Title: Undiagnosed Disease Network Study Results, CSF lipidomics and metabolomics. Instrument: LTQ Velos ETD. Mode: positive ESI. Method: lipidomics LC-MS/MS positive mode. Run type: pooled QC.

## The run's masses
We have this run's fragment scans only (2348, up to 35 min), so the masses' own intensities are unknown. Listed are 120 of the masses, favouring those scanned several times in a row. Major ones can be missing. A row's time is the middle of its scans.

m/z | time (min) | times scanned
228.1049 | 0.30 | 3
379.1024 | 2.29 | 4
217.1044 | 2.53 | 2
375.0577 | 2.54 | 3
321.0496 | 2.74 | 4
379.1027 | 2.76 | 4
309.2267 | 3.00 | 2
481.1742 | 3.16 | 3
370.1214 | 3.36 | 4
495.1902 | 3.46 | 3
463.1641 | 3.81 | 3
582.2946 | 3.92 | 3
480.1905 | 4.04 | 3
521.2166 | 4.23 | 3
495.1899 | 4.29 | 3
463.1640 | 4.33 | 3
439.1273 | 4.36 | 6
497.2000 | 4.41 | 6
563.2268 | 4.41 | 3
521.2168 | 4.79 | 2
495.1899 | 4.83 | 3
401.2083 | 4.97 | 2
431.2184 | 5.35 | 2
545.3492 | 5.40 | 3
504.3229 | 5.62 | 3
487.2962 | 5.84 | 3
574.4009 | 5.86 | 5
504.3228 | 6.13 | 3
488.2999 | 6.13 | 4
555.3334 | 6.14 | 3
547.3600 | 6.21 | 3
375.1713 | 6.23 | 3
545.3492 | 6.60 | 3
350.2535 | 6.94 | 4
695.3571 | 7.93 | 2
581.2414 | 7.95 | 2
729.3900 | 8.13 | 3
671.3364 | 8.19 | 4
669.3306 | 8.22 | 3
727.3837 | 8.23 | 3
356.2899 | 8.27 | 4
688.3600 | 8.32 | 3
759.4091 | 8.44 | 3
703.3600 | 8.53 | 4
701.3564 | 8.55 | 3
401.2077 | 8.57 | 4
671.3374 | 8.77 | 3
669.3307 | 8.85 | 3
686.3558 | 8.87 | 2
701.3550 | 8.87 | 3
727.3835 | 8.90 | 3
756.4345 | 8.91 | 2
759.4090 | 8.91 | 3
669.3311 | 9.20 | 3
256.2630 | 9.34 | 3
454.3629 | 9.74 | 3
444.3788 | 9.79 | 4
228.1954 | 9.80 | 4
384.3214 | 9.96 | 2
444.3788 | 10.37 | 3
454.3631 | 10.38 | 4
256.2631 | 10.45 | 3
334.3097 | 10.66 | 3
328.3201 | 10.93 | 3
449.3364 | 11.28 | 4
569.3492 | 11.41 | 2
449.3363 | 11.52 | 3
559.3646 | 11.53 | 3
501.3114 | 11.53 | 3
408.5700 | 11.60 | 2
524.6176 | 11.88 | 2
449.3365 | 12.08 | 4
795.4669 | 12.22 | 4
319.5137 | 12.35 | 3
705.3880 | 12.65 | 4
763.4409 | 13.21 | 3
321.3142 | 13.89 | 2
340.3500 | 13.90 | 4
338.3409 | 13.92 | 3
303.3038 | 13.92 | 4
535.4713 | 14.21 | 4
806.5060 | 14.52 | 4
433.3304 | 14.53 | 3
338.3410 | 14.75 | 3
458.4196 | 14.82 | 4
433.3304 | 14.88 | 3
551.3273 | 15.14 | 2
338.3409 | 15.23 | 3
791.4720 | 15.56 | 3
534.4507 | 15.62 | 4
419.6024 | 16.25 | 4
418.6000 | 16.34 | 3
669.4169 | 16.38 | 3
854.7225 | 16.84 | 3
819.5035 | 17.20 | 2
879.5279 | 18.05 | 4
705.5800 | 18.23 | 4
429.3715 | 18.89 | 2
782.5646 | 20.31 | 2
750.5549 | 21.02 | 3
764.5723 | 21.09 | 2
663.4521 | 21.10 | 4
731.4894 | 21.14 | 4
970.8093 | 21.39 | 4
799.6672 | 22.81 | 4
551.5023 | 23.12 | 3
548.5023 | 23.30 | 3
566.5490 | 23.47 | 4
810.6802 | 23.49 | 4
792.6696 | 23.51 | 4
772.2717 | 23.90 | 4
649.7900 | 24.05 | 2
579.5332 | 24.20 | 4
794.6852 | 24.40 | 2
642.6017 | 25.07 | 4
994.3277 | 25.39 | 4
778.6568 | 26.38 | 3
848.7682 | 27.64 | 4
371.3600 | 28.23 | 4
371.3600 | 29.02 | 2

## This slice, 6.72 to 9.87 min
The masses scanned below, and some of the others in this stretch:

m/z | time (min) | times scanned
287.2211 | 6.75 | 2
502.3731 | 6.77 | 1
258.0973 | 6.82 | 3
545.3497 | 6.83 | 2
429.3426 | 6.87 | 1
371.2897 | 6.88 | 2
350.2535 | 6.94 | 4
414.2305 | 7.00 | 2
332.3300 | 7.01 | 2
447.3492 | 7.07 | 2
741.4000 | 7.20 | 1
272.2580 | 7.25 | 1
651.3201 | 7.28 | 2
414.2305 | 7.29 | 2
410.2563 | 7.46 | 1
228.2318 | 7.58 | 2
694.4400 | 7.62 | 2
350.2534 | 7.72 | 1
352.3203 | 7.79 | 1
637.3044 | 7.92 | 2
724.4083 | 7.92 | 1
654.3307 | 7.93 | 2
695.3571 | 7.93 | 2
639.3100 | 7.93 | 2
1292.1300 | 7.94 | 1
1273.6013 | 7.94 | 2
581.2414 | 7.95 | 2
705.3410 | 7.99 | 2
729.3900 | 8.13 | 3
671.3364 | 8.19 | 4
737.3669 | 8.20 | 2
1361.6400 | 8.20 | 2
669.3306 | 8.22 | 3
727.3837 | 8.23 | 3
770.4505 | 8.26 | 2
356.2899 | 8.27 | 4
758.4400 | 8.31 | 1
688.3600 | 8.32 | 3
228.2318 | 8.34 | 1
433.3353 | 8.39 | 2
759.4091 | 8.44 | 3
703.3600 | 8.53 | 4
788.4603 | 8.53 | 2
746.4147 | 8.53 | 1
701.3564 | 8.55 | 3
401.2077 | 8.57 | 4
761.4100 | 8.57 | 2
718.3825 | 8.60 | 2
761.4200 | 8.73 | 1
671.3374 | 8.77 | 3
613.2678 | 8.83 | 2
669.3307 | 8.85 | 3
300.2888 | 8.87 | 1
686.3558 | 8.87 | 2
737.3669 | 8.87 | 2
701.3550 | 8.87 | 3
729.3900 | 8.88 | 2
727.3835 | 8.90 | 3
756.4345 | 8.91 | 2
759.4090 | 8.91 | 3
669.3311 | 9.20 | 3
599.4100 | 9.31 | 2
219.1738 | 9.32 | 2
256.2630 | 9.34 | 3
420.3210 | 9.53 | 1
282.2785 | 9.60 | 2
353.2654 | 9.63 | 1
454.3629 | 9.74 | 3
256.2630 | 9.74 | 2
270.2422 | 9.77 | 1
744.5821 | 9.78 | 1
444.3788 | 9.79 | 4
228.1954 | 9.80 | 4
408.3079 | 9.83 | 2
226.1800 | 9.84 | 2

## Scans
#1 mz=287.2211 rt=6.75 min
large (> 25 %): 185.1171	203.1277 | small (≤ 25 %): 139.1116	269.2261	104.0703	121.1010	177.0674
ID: Ion C16H31O4+, likely [M+H]+ of C16H30O4; structure open. (p = 0.99).
Chance of each structure for C16H30O4 [M+H]+:
Diisopropyl sebacate, CC(C)OC(=O)CCCCCCCCC(=O)OC(C)C (0.24)
not listed (0.76)
Fragment ions:
121.1010 = C9H13+
139.1116 = C9H15O+
185.1171 = C10H17O3+
203.1277 = C10H19O4+

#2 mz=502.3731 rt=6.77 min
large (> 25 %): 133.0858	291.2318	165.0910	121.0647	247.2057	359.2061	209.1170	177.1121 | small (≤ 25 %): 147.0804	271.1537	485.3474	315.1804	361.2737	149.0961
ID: [M+NH4]+ of C27H48O7; a weak lead is CCCCCCCCCc1ccc(OCCOCCOCCOCCOCCOCCO)cc1 or something close to it. (p = 0.52).
Chance of each structure for C27H48O7 [M+NH4]+:
CCCCCCCCCc1ccc(OCCOCCOCCOCCOCCOCCO)cc1 (0.37)
CCCCCCC(C)(C)c1ccc(OCCOCCOCCOCCOCCOCCO)cc1 (0.29)
CCC(C)CCC(CC)c1ccc(OCCOCCOCCOCCOCCOCCO)cc1 (0.04)
not listed (0.30)
Fragment ions:
121.0647 = C8H9O+
147.0804 = C10H11O+
149.0961 = C10H13O+
165.0910 = C10H13O2+
209.1170 = C12H17O3+
247.2057 = C17H27O+
271.1537 = C14H23O5+
315.1804 = C16H27O6+
359.2061 = C18H31O7+
485.3474 = C27H49O7+

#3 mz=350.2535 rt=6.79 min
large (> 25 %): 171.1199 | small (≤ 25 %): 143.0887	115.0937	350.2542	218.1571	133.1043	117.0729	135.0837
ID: Tentative formulas, best first: C18H40NOS2+ 0.17.

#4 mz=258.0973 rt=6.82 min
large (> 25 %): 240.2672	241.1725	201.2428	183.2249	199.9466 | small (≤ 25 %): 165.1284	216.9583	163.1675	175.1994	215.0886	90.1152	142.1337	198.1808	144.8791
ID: No confident match or formula.

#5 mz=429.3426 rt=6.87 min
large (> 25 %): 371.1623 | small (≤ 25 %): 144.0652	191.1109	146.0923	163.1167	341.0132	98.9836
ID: By mass alone: 146.0923 C5H12N3O2+, 144.0652 C6H10NO3+.

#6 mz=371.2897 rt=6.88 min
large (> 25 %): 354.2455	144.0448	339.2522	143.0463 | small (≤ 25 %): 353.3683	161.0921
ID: Ion formula C20H39N2O4+; adduct and structure open. This scan alone may not settle the call.

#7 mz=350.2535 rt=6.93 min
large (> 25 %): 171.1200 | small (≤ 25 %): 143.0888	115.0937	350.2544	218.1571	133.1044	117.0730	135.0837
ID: Tentative formulas, best first: C18H40NOS2+ 0.12.

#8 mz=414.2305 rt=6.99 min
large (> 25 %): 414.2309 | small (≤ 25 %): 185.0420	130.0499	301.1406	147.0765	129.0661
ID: By mass alone: 147.0765 C5H11N2O3+, 130.0499 C5H8NO3+, 129.0661 C5H9N2O2+.

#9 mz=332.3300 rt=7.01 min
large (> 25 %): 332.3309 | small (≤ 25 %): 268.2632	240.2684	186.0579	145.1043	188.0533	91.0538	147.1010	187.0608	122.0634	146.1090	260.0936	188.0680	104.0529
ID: Ion formula C23H42N+; adduct and structure open.

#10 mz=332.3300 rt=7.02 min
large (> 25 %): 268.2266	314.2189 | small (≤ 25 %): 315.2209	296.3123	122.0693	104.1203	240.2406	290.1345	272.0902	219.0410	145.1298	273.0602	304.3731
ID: Ion formula C23H42N+; adduct and structure open. This scan alone may not settle the call. Some main peaks are unassigned, so the spectrum may be mixed.

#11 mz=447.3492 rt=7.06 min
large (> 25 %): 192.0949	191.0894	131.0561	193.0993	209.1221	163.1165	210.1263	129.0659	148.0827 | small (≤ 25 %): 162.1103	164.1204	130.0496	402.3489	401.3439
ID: By mass alone: 130.0496 C5H8NO3+, 129.0659 C5H9N2O2+.

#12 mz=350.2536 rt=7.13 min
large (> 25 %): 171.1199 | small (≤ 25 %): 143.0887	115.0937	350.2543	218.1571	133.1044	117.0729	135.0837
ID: Tentative formulas, best first: C18H40NOS2+ 0.09.

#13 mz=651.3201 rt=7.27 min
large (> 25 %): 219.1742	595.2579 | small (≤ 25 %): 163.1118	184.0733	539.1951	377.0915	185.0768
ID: Mass differences fit C4H8 to 595.2579. By mass alone: 163.1118 C11H15O+.

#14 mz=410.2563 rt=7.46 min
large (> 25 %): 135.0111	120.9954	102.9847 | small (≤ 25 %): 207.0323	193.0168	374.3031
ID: Best ion formula, uncertain: C19H40NO6S+. (p = 0.66).
Chance of each structure for C19H36O6S [M+NH4]+:
CCCCCCCCCCCCOC(=O)CCS(=O)(=O)CCC(=O)OC (in silico) (0.15)
not listed (0.85)
Fragment ions:
102.9847 = C3H3O2S+
120.9954 = C3H5O3S+
135.0111 = C4H7O3S+
193.0168 = C6H9O5S+
207.0323 = C7H11O5S+

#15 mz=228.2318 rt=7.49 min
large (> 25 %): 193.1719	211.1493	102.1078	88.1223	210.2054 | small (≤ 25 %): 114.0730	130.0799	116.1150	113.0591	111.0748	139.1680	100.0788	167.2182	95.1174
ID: Best ion formula, uncertain: C14H30NO+. This scan alone may not settle the call. Some main peaks are unassigned, so the spectrum may be mixed.

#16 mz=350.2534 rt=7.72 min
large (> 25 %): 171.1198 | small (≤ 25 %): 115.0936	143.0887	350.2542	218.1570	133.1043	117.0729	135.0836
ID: Tentative formulas, best first: C18H40NOS2+ 0.17.

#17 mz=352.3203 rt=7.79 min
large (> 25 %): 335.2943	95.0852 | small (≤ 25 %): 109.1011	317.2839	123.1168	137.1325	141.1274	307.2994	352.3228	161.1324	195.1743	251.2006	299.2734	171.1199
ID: Ion formula C22H42NO2+; adduct and structure open. (p = 0.99).
Fragment ions:
95.0852 = C7H11+
109.1011 = C8H13+
123.1168 = C9H15+
137.1325 = C10H17+
141.1274 = C9H17O+
161.1324 = C12H17+
195.1743 = C13H23O+
251.2006 = C16H27O2+
299.2734 = C22H35+
307.2994 = C21H39O+
317.2839 = C22H37O+
335.2943 = C22H39O2+
352.3228 = C22H42NO2+ precursor

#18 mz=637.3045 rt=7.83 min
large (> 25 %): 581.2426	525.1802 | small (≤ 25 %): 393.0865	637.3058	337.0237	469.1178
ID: Best ion formula, uncertain: C33H51O8P2+. Another ion of the same compound would help confirm this. (p = 0.76).
Fragment ions:
337.0237 = C11H15O8P2+
393.0865 = C15H23O8P2+
469.1178 = C21H27O8P2+
525.1802 = C25H35O8P2+
581.2426 = C29H43O8P2+
637.3058 = C33H51O8P2+ precursor

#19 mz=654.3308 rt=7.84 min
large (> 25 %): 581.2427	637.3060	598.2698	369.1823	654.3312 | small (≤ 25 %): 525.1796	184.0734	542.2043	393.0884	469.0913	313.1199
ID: Best ion formula, uncertain: C33H54NO8P2+. This scan alone may not settle the call. (p = 0.77).
Fragment ions:
184.0734 = C5H15NO4P+
369.1823 = C19H30O5P+
525.1796 = C25H35O8P2+
581.2427 = C29H43O8P2+
598.2698 = C29H46NO8P2+
637.3060 = C33H51O8P2+
654.3312 = C33H54NO8P2+ precursor

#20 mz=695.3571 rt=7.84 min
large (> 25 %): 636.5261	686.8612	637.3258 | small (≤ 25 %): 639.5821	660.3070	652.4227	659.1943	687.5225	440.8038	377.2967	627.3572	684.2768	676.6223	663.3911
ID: Best ion formula, uncertain: C35H57N2O8P2+. Another ion of the same compound would help confirm this. Some main peaks are unassigned, so the spectrum may be mixed.

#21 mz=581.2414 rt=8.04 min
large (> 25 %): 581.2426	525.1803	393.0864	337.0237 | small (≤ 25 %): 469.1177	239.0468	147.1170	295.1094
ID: Tentative formulas, best first: C29H43O8P2+ 0.33. Mass differences fit C4H8 to 525.1803. By mass alone: 147.1170 C11H15+.

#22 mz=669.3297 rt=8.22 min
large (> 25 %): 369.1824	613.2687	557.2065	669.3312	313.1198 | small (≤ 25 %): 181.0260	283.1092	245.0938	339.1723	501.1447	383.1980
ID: Tentative formulas, best first: C34H55O9P2+ 0.30. Mass differences fit C4H8 to 613.2687.

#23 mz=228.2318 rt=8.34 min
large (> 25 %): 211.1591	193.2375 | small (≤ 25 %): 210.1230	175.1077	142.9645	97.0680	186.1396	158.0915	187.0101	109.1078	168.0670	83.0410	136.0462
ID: Best ion formula, uncertain: C14H30NO+. This scan alone may not settle the call. Some main peaks are unassigned, so the spectrum may be mixed.

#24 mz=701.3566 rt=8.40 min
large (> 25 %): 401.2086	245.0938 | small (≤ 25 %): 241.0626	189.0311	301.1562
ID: Best ion formula, uncertain: C35H59O10P2+. (p = 0.75).
Fragment ions:
189.0311 = C7H10O4P+
241.0626 = C11H14O4P+
245.0938 = C11H18O4P+
401.2086 = C20H34O6P+

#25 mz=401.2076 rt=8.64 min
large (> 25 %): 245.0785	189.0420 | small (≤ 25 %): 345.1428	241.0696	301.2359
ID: Best ion formula, uncertain: C22H34KO4+. Another ion of the same compound would help confirm this. Some main peaks are unassigned, so the spectrum may be mixed.

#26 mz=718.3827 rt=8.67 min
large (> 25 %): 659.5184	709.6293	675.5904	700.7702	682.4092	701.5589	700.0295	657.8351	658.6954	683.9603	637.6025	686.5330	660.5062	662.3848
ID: Best ion formula, uncertain: C35H62NO10P2+. Another ion of the same compound would help confirm this.

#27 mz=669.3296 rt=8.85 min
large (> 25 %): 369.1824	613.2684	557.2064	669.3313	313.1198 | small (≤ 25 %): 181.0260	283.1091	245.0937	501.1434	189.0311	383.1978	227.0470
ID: Tentative formulas, best first: C34H55O9P2+ 0.23. Mass differences fit C4H8 to 613.2684.

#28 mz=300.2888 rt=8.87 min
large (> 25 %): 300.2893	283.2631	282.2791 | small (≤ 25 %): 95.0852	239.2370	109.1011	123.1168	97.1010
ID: Likely Palmitoylethanolamide, CCCCCCCCCCCCCCCC(=O)NCCO or a close isomer (C18H37NO2, [M+H]+). (p = 0.75).
Fragment ions:
95.0852 = C7H11+
109.1011 = C8H13+
123.1168 = C9H15+
239.2370 = C16H31O+
282.2791 = C18H36NO+
283.2631 = C18H35O2+
300.2893 = C18H38NO2+ precursor

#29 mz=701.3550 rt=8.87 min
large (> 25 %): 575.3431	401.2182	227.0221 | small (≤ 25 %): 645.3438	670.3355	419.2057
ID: Best ion formula, uncertain: C35H59O10P2+. This scan alone may not settle the call.

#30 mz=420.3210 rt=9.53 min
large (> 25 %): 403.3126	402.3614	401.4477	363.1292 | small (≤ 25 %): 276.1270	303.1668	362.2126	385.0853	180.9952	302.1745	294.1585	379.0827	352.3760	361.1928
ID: Best ion formula, uncertain: C24H42N3O3+. Another ion of the same compound would help confirm this. Some main peaks are unassigned, so the spectrum may be mixed.

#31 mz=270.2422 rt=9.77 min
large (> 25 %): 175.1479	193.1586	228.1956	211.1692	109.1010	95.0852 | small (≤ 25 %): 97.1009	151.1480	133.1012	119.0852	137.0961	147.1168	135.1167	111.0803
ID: Ion formula C16H32NO2+; adduct and structure open. (p = 0.99).
Fragment ions:
95.0852 = C7H11+
97.1009 = C7H13+
109.1010 = C8H13+
111.0803 = C7H11O+
119.0852 = C9H11+
133.1012 = C10H13+
135.1167 = C10H15+
137.0961 = C9H13O+
147.1168 = C11H15+
151.1480 = C11H19+
175.1479 = C13H19+
193.1586 = C13H21O+
211.1692 = C13H23O2+
228.1956 = C13H26NO2+

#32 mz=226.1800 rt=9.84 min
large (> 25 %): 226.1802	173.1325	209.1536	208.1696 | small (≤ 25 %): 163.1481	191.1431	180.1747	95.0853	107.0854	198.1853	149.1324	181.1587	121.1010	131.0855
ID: Ion formula C13H24NO2+; adduct and structure open. (p = 1.00).
Fragment ions:
95.0853 = C7H11+
107.0854 = C8H11+
121.1010 = C9H13+
131.0855 = C10H11+
149.1324 = C11H17+
163.1481 = C12H19+
173.1325 = C13H17+
180.1747 = C12H22N+
181.1587 = C12H21O+
191.1431 = C13H19O+
198.1853 = C12H24NO+
208.1696 = C13H22NO+
209.1536 = C13H21O2+
226.1802 = C13H24NO2+ precursor

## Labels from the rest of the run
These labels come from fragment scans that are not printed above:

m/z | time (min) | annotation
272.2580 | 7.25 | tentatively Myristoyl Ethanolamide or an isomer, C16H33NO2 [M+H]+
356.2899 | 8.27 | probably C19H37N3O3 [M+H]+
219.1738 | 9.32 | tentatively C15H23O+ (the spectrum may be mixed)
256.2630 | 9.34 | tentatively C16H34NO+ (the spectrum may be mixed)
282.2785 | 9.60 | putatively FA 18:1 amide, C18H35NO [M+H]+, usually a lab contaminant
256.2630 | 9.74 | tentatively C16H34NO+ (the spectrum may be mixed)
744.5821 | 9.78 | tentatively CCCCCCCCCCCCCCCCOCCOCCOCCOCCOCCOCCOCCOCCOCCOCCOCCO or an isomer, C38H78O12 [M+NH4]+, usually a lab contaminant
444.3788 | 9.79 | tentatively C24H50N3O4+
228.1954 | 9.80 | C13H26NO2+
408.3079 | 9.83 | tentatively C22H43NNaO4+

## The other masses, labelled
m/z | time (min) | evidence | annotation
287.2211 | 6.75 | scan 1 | probably C16H30O4 [M+H]+
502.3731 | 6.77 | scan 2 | tentatively CCCCCCCCCc1ccc(OCCOCCOCCOCCOCCOCCO)cc1 or an isomer, C27H48O7 [M+NH4]+, usually a lab contaminant
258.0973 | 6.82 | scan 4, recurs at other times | unlabelled (perhaps background, or a peak's tail)
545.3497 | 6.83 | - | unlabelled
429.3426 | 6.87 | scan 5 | unlabelled
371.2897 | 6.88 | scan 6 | probably C20H39N2O4+
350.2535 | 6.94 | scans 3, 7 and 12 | unlabelled
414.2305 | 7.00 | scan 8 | unlabelled
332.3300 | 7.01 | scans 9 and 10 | probably C23H42N+
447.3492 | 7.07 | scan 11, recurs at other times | unlabelled (perhaps background, or a peak's tail)
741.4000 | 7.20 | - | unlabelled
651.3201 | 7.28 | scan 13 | unlabelled
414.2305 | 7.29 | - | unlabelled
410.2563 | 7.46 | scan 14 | tentatively C19H40NO6S+
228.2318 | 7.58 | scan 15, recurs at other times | tentatively C14H30NO+ (the spectrum may be mixed) (perhaps background, or a peak's tail)
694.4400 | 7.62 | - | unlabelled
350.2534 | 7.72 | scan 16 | unlabelled
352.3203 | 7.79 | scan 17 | C22H42NO2+
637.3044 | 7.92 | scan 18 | tentatively C33H51O8P2+
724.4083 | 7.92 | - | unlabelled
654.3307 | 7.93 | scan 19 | tentatively C33H54NO8P2+
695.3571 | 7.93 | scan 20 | tentatively C35H57N2O8P2+ (the spectrum may be mixed)
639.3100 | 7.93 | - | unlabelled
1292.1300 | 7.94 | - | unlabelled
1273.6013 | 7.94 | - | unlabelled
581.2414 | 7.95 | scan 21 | unlabelled
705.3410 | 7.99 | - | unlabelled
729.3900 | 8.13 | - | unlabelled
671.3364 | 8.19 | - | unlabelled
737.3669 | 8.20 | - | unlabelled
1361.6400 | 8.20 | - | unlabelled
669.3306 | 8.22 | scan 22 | unlabelled
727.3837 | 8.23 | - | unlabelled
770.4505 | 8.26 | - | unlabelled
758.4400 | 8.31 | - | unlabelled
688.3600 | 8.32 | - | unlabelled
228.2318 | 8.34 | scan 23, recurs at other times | tentatively C14H30NO+ (the spectrum may be mixed) (perhaps background, or a peak's tail)
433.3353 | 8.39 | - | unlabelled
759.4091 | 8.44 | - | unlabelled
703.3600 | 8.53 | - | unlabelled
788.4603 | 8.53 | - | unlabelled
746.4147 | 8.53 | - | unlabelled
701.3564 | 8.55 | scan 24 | tentatively C35H59O10P2+
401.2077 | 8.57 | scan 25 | tentatively C22H34KO4+ (the spectrum may be mixed)
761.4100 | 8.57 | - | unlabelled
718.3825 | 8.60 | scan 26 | tentatively C35H62NO10P2+
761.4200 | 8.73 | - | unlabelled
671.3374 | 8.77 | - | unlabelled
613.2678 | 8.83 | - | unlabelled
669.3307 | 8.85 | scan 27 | unlabelled
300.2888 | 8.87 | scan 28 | likely Palmitoylethanolamide or an isomer, C18H37NO2 [M+H]+
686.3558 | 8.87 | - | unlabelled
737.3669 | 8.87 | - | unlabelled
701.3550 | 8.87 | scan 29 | tentatively C35H59O10P2+
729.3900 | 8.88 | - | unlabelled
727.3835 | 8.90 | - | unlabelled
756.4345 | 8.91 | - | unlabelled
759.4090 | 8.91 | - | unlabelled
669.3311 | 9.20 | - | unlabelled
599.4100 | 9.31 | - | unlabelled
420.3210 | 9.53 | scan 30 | tentatively C24H42N3O3+ (the spectrum may be mixed)
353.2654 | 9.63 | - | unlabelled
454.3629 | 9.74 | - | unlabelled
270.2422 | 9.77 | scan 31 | C16H32NO2+
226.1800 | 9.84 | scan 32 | C13H24NO2+